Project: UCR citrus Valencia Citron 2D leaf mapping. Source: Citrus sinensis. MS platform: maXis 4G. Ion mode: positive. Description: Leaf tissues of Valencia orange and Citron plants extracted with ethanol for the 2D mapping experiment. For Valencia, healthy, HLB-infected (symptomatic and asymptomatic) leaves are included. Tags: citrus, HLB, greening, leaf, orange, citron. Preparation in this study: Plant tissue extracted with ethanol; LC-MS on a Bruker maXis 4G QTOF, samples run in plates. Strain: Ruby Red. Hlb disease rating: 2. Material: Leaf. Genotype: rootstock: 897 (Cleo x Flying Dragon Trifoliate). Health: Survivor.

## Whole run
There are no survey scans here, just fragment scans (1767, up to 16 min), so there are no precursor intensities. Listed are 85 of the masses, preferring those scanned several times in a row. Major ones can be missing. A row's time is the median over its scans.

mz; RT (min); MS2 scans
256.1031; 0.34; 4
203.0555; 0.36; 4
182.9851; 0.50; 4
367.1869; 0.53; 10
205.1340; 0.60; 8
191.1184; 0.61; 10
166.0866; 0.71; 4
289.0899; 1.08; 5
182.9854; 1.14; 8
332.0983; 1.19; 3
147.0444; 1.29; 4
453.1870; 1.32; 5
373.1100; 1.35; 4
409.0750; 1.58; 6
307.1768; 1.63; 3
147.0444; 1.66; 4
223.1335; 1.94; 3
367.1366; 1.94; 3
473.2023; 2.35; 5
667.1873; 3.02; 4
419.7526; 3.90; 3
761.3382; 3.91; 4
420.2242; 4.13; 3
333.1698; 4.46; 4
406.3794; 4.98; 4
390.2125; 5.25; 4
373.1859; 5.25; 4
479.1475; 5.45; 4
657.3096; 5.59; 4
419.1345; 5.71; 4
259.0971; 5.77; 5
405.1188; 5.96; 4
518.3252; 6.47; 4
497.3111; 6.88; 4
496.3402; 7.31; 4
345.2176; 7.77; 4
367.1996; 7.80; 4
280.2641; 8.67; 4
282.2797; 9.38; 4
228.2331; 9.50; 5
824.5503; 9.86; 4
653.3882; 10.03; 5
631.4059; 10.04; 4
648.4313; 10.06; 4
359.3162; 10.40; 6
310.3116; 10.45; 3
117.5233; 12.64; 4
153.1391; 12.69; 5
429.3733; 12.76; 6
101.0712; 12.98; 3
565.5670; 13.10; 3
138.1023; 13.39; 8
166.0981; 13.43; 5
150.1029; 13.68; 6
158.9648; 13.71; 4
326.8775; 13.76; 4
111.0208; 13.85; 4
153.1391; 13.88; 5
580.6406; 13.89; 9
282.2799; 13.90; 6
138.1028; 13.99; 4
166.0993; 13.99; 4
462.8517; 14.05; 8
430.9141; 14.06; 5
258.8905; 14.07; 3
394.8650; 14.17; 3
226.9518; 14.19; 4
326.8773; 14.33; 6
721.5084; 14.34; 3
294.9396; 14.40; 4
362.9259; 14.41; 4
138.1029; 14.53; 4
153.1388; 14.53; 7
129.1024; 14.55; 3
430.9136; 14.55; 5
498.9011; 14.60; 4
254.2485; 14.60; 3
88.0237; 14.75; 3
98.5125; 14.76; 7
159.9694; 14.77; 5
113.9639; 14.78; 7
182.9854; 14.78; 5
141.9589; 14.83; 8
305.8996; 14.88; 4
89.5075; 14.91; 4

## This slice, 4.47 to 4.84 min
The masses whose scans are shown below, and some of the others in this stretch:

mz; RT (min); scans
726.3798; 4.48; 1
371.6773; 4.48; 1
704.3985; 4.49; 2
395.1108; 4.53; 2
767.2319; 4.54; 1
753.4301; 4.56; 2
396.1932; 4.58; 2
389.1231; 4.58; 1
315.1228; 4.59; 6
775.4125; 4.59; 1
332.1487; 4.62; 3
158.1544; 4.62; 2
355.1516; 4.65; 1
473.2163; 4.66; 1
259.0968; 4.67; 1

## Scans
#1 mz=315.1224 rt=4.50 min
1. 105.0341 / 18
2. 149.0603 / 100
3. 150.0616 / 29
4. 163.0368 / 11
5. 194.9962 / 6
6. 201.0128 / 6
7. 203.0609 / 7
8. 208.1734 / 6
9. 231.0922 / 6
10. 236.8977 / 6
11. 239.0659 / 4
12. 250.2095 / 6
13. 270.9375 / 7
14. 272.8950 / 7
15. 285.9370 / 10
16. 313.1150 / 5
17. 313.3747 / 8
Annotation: [M+H]+ of C18H18O5; best candidate, uncertain: Diethylene glycol dibenzoate, O=C(OCCOCCOC(=O)c1ccccc1)c1ccccc1. A better scan would help confirm this. Estimated probability 0.53.
Candidates for C18H18O5 [M+H]+, with the chance of each: Diethylene glycol dibenzoate, O=C(OCCOCCOC(=O)c1ccccc1)c1ccccc1 0.53 | 3,9,10-trimethoxypterocarpan, COc1ccc2c(c1)OCC1c3ccc(OC)c(OC)c3OC21 0.03 | not listed 0.44
Peak assignments: 105.0341: C7H5O+ | 149.0603: C9H9O2+ (loss of C9H10O3)

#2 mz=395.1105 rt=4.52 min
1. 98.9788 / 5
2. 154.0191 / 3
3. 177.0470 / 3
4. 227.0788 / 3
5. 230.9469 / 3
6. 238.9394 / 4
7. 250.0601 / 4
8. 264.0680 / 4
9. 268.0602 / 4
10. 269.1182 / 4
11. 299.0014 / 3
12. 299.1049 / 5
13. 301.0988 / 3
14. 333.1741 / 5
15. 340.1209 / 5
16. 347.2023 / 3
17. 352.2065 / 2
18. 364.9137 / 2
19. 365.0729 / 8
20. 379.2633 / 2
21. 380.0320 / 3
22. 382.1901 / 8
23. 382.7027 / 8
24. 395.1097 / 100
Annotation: Tentative composition C20H20NaO7+. A better scan would help confirm this.

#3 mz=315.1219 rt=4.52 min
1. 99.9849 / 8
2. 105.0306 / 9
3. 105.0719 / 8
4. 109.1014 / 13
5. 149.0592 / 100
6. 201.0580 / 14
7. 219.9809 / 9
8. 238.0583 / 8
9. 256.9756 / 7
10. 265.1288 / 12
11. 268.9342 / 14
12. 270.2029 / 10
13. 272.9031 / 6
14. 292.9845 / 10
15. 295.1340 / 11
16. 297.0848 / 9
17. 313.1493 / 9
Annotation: Ion C18H19O5+, likely [M+H]+ of C18H18O5; structure open. A better scan would help confirm this. Estimated probability 0.75.
Candidates for C18H18O5 [M+H]+, with the chance of each: Diethylene glycol dibenzoate, O=C(OCCOCCOC(=O)c1ccccc1)c1ccccc1 0.31 | not listed 0.69
Peak assignments: 109.1014: C8H13+ | 149.0592: C9H9O2+ (loss of C9H10O3)

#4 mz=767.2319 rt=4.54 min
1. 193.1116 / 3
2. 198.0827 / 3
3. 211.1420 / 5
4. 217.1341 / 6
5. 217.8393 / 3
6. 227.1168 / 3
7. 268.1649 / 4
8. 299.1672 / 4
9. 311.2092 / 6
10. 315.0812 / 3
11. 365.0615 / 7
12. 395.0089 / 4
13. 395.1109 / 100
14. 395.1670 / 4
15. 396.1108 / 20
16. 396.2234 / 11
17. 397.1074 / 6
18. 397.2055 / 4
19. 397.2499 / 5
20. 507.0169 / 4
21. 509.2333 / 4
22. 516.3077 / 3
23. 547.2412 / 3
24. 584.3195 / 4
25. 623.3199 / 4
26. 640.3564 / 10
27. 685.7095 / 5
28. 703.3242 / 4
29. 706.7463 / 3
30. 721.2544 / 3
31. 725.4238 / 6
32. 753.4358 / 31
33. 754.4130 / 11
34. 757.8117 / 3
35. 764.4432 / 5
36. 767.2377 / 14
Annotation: Tentative composition C40H40NaO14+. Estimated probability 0.83.
Peak assignments: 395.1109: C20H20NaO7+ | 395.1670: C18H28NaO8+ | 397.1074: C25H17O5+ | 767.2377: C40H40NaO14+ (precursor)

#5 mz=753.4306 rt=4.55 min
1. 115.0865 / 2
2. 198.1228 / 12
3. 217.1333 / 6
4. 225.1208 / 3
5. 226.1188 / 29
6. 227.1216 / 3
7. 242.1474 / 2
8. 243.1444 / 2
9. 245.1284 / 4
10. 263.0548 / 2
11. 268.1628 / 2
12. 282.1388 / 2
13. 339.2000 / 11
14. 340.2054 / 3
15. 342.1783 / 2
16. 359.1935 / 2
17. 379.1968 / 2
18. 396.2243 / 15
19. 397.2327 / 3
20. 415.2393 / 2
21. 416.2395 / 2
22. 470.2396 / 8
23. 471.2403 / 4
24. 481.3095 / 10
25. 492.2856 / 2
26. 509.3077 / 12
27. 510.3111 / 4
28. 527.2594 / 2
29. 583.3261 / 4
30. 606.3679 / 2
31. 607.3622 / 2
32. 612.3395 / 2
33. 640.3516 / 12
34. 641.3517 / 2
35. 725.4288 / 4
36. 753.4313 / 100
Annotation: Ion C38H57N8O8+, likely [M+H]+ of C38H56N8O8; structure open. Estimated probability 0.95. Likely class: Carboxylic acids and derivatives.
Peak assignments: 115.0865: C5H11N2O+ | 198.1228: C7H14N6O+• | 217.1333: C13H17N2O+ | 226.1188: C10H16N3O3+ | 245.1284: C14H17N2O2+ | 263.0548: C13H11O6+ | 268.1628: C8H22N5O5+ | 339.2000: C11H27N6O6+ | 342.1783: C14H24N5O5+ | 396.2243: C18H30N5O5+ | 415.2393: C27H31N2O2+ | 416.2395: C19H34N3O7+ | 470.2396: C24H32N5O5+ | 492.2856: C29H38N3O4+ | 527.2594: C21H35N8O8+ | 612.3395: C32H46N5O7+ (loss of C6H11N3O) | 640.3516: C37H46N5O5+ | 753.4313: C38H57N8O8+ (precursor)

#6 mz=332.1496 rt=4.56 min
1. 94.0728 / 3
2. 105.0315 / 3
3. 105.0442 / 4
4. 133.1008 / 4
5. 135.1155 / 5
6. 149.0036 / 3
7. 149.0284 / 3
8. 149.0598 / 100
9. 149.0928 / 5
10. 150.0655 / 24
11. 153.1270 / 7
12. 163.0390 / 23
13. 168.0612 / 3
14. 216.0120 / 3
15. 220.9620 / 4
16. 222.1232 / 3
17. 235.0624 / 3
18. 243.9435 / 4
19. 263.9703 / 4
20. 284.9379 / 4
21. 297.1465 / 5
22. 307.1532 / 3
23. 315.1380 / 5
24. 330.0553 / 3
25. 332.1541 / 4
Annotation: Tentative composition C18H22NO5+. A better scan would help confirm this. Estimated probability 0.74.
Peak assignments: 133.1008: C10H13+ (loss of C8H9NO5) | 149.0598: C9H9O2+ (loss of C9H13NO3) | 153.1270: C10H17O+ (loss of C8H5NO4) | 163.0390: C9H7O3+ (loss of C9H15NO2)

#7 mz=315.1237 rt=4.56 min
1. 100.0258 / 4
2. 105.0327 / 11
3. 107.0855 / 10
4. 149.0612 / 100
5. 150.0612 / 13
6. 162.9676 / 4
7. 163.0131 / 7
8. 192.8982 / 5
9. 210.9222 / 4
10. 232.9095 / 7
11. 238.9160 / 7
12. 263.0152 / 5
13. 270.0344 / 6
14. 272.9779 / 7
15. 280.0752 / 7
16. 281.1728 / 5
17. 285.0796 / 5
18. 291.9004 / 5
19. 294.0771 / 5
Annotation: Tentative composition C18H19O5+. A better scan would help confirm this.

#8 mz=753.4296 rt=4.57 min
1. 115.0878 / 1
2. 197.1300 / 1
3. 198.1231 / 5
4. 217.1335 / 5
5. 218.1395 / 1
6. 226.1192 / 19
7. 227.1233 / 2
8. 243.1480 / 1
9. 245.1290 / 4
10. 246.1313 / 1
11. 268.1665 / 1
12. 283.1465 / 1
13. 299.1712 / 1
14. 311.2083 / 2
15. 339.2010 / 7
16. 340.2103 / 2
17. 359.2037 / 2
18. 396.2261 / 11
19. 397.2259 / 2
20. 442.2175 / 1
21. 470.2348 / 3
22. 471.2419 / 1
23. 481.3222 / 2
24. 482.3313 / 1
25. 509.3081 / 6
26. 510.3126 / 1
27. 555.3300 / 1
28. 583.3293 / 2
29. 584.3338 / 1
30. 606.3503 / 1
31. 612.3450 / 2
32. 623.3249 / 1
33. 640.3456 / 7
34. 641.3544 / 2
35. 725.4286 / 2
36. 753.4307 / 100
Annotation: Ion C38H57N8O8+, likely [M+H]+ of C38H56N8O8; structure open. Estimated probability 0.96.
Peak assignments: 217.1335: C13H17N2O+ | 226.1192: C10H16N3O3+ | 245.1290: C14H17N2O2+ | 268.1665: C13H22N3O3+ | 311.2083: C15H27N4O3+ | 339.2010: C15H31O8+ | 340.2103: C14H26N7O3+ | 359.2037: C14H27N6O5+ | 482.3313: C19H44N7O7+ | 509.3081: C24H41N6O6+ | 555.3300: C29H43N6O5+ (loss of C9H14N2O3) | 584.3338: C32H46N3O7+ (loss of C6H11N5O) | 606.3503: C30H48N5O8+ (loss of C8H9N3) | 640.3456: C32H46N7O7+ (loss of C6H11NO) | 641.3544: C34H49N4O8+ (loss of C4H8N4) | 753.4307: C38H57N8O8+ (precursor)

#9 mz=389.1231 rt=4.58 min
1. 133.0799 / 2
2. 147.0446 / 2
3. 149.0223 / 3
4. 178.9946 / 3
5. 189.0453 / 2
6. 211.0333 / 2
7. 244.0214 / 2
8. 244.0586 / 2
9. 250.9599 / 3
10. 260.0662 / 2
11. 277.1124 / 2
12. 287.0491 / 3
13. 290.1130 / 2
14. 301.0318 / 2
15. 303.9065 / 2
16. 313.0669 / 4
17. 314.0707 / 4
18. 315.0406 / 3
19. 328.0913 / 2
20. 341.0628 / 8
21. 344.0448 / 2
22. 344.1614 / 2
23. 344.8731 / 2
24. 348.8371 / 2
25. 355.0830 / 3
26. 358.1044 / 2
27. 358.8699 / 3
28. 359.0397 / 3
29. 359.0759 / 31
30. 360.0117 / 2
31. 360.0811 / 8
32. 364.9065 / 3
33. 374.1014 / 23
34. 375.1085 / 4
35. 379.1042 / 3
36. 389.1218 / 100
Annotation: Ion C20H21O8+, likely [M+H]+ of C20H20O8; structure open. Estimated probability 0.87. Likely class: Flavonoids.
Peak assignments: 147.0446: C9H7O2+ | 355.0830: C19H15O7+ | 359.0759: C18H15O8+ (loss of C2H6) | 374.1014: C19H18O8+• | 375.1085: C19H19O8+ (loss of CH2) | 389.1218: C20H21O8+ (precursor)

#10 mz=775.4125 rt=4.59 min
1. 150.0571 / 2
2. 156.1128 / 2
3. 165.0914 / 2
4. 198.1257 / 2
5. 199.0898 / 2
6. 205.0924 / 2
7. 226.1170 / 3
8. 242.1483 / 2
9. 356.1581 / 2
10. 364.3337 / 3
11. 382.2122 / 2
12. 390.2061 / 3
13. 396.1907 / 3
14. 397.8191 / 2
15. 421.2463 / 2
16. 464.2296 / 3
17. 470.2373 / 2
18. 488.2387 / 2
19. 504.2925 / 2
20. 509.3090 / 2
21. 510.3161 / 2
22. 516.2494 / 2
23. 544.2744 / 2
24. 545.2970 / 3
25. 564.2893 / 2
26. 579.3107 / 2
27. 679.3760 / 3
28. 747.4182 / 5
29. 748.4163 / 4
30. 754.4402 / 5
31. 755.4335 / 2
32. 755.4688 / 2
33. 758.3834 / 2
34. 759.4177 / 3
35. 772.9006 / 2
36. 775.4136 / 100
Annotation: Elutes with scan 5, and together they fit one molecule, C38H56N8O8, as [M+H]+ there and [M+Na]+ here. That would make the ion C38H56N8NaO8+.
Peak assignments: 156.1128: C7H14N3O+ | 165.0914: C10H13O2+ | 198.1257: C12H17NNa+ | 226.1170: C8H17N3NaO3+ | 242.1483: C9H21N3NaO3+ | 364.3337: C22H42N3O+ | 544.2744: C25H39N5NaO7+ | 747.4182: C37H56N8NaO7+ (loss of CO) | 758.3834: C38H53N7NaO8+ (loss of NH3) | 775.4136: C38H56N8NaO8+ (precursor)

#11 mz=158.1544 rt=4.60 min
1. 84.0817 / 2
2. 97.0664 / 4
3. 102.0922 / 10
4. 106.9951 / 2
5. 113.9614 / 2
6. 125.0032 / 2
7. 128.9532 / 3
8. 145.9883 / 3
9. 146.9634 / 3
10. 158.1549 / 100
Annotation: Ion C9H20NO+, likely [M+H]+ of C9H19NO; structure open.

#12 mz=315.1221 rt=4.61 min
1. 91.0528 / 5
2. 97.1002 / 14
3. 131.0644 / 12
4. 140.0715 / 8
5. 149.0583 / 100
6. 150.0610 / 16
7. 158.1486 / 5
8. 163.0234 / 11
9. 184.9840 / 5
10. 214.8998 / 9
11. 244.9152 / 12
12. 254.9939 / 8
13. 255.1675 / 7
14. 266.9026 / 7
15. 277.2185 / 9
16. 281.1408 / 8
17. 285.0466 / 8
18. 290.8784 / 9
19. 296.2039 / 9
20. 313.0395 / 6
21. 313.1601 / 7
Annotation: Ion formula C18H19O5+; adduct and structure open. A better scan would help confirm this.

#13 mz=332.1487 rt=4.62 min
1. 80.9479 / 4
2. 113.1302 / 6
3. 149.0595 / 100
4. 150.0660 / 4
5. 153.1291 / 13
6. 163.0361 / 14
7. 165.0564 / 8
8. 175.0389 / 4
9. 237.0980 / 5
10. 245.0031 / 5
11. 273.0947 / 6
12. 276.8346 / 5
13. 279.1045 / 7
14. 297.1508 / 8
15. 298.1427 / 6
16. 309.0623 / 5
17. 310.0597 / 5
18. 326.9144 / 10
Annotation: Tentative composition C18H22NO5+. A better scan would help confirm this. Estimated probability 0.74.
Peak assignments: 149.0595: C9H9O2+ (loss of C9H13NO3) | 175.0389: C10H7O3+ (loss of C8H15NO2)

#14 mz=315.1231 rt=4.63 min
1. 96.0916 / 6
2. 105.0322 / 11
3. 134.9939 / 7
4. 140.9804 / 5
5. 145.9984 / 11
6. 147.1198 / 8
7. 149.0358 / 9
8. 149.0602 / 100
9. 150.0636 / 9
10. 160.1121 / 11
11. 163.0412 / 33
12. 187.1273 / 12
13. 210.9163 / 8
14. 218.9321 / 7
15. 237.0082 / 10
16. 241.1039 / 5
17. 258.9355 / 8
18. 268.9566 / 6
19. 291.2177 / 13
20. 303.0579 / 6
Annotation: [M+H]+ of C18H18O5; best candidate, uncertain: Diethylene glycol dibenzoate, O=C(OCCOCCOC(=O)c1ccccc1)c1ccccc1. Estimated probability 0.52.
Candidates for C18H18O5 [M+H]+, with the chance of each: Diethylene glycol dibenzoate, O=C(OCCOCCOC(=O)c1ccccc1)c1ccccc1 0.52 | not listed 0.48
Peak assignments: 149.0602: C9H9O2+ (loss of C9H10O3)

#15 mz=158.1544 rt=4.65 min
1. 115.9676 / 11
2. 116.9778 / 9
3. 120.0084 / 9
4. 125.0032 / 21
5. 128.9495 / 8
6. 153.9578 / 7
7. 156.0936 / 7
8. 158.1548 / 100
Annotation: Tentative composition C9H20NO+.

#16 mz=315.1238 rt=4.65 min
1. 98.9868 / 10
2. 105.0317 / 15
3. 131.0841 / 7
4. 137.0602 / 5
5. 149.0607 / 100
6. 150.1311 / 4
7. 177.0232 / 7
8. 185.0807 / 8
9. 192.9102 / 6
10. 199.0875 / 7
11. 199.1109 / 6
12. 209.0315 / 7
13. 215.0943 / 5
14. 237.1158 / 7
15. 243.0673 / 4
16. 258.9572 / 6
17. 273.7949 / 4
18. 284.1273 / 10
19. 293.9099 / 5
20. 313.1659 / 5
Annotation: Ion C18H19O5+, likely [M+H]+ of C18H18O5; structure open. A better scan would help confirm this. Estimated probability 0.75.
Candidates for C18H18O5 [M+H]+, with the chance of each: Diethylene glycol dibenzoate, O=C(OCCOCCOC(=O)c1ccccc1)c1ccccc1 0.35 | not listed 0.65
Peak assignments: 137.0602: C8H9O2+ (loss of C10H10O3) | 149.0607: C9H9O2+ (loss of C9H10O3) | 185.0807: C9H13O4+ (loss of C9H6O)

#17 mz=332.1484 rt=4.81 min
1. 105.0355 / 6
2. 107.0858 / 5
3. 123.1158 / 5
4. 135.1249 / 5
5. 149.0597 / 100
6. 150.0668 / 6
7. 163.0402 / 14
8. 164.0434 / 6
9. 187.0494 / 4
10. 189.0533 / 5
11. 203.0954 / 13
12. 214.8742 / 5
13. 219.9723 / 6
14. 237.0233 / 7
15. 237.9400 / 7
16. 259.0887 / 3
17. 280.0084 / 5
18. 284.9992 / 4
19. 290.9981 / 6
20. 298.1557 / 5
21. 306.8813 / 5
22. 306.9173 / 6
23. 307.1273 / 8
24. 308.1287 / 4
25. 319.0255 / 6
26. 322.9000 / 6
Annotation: Likely Diethylene glycol dibenzoate, O=C(OCCOCCOC(=O)c1ccccc1)c1ccccc1 (C18H18O5, [M+NH4]+). A better scan would help confirm this. Estimated probability 0.73.
Candidates for C18H18O5 [M+NH4]+, with the chance of each: Diethylene glycol dibenzoate, O=C(OCCOCCOC(=O)c1ccccc1)c1ccccc1 0.73 | not listed 0.27
Peak assignments: 107.0858: C8H11+ | 149.0597: C9H9O2+ (*CCOC(=O)c1ccccc1) | 163.0402: C9H7O3+ (loss of C9H15NO2) | 203.0954: C12H13NO2+•

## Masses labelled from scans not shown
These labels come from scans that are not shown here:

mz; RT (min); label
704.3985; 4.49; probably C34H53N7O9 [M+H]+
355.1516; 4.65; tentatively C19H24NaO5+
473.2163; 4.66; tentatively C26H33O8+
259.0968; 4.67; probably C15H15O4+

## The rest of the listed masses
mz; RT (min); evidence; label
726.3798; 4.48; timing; probably [M+Na]+ of the molecule that gives 704.3985 (C34H53N7O9)
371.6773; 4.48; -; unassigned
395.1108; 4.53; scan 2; tentatively C20H20NaO7+
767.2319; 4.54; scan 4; tentatively C40H40NaO14+
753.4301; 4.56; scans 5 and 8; probably C38H56N8O8 [M+H]+
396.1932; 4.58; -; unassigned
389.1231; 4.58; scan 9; probably C20H20O8 [M+H]+
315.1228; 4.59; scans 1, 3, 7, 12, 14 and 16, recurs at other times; tentatively Diethylene glycol dibenzoate, C18H18O5 [M+H]+, usually a lab contaminant (perhaps background, or a peak's tail)
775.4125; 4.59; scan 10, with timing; probably [M+Na]+ of the molecule that gives 753.4301 (C38H56N8O8)
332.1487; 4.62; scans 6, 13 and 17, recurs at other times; likely Diethylene glycol dibenzoate, C18H18O5 [M+NH4]+, usually a lab contaminant (perhaps background, or a peak's tail)
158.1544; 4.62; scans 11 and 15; probably C9H19NO [M+H]+

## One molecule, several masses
- At 4.49 min, 2 masses probably come from one molecule, C34H53N7O9: 704.3985 [M+H]+ and 726.3798 [M+Na]+.
- At 4.56 min, 2 masses probably come from one molecule, C38H56N8O8: 753.4301 [M+H]+ and 775.4125 [M+Na]+.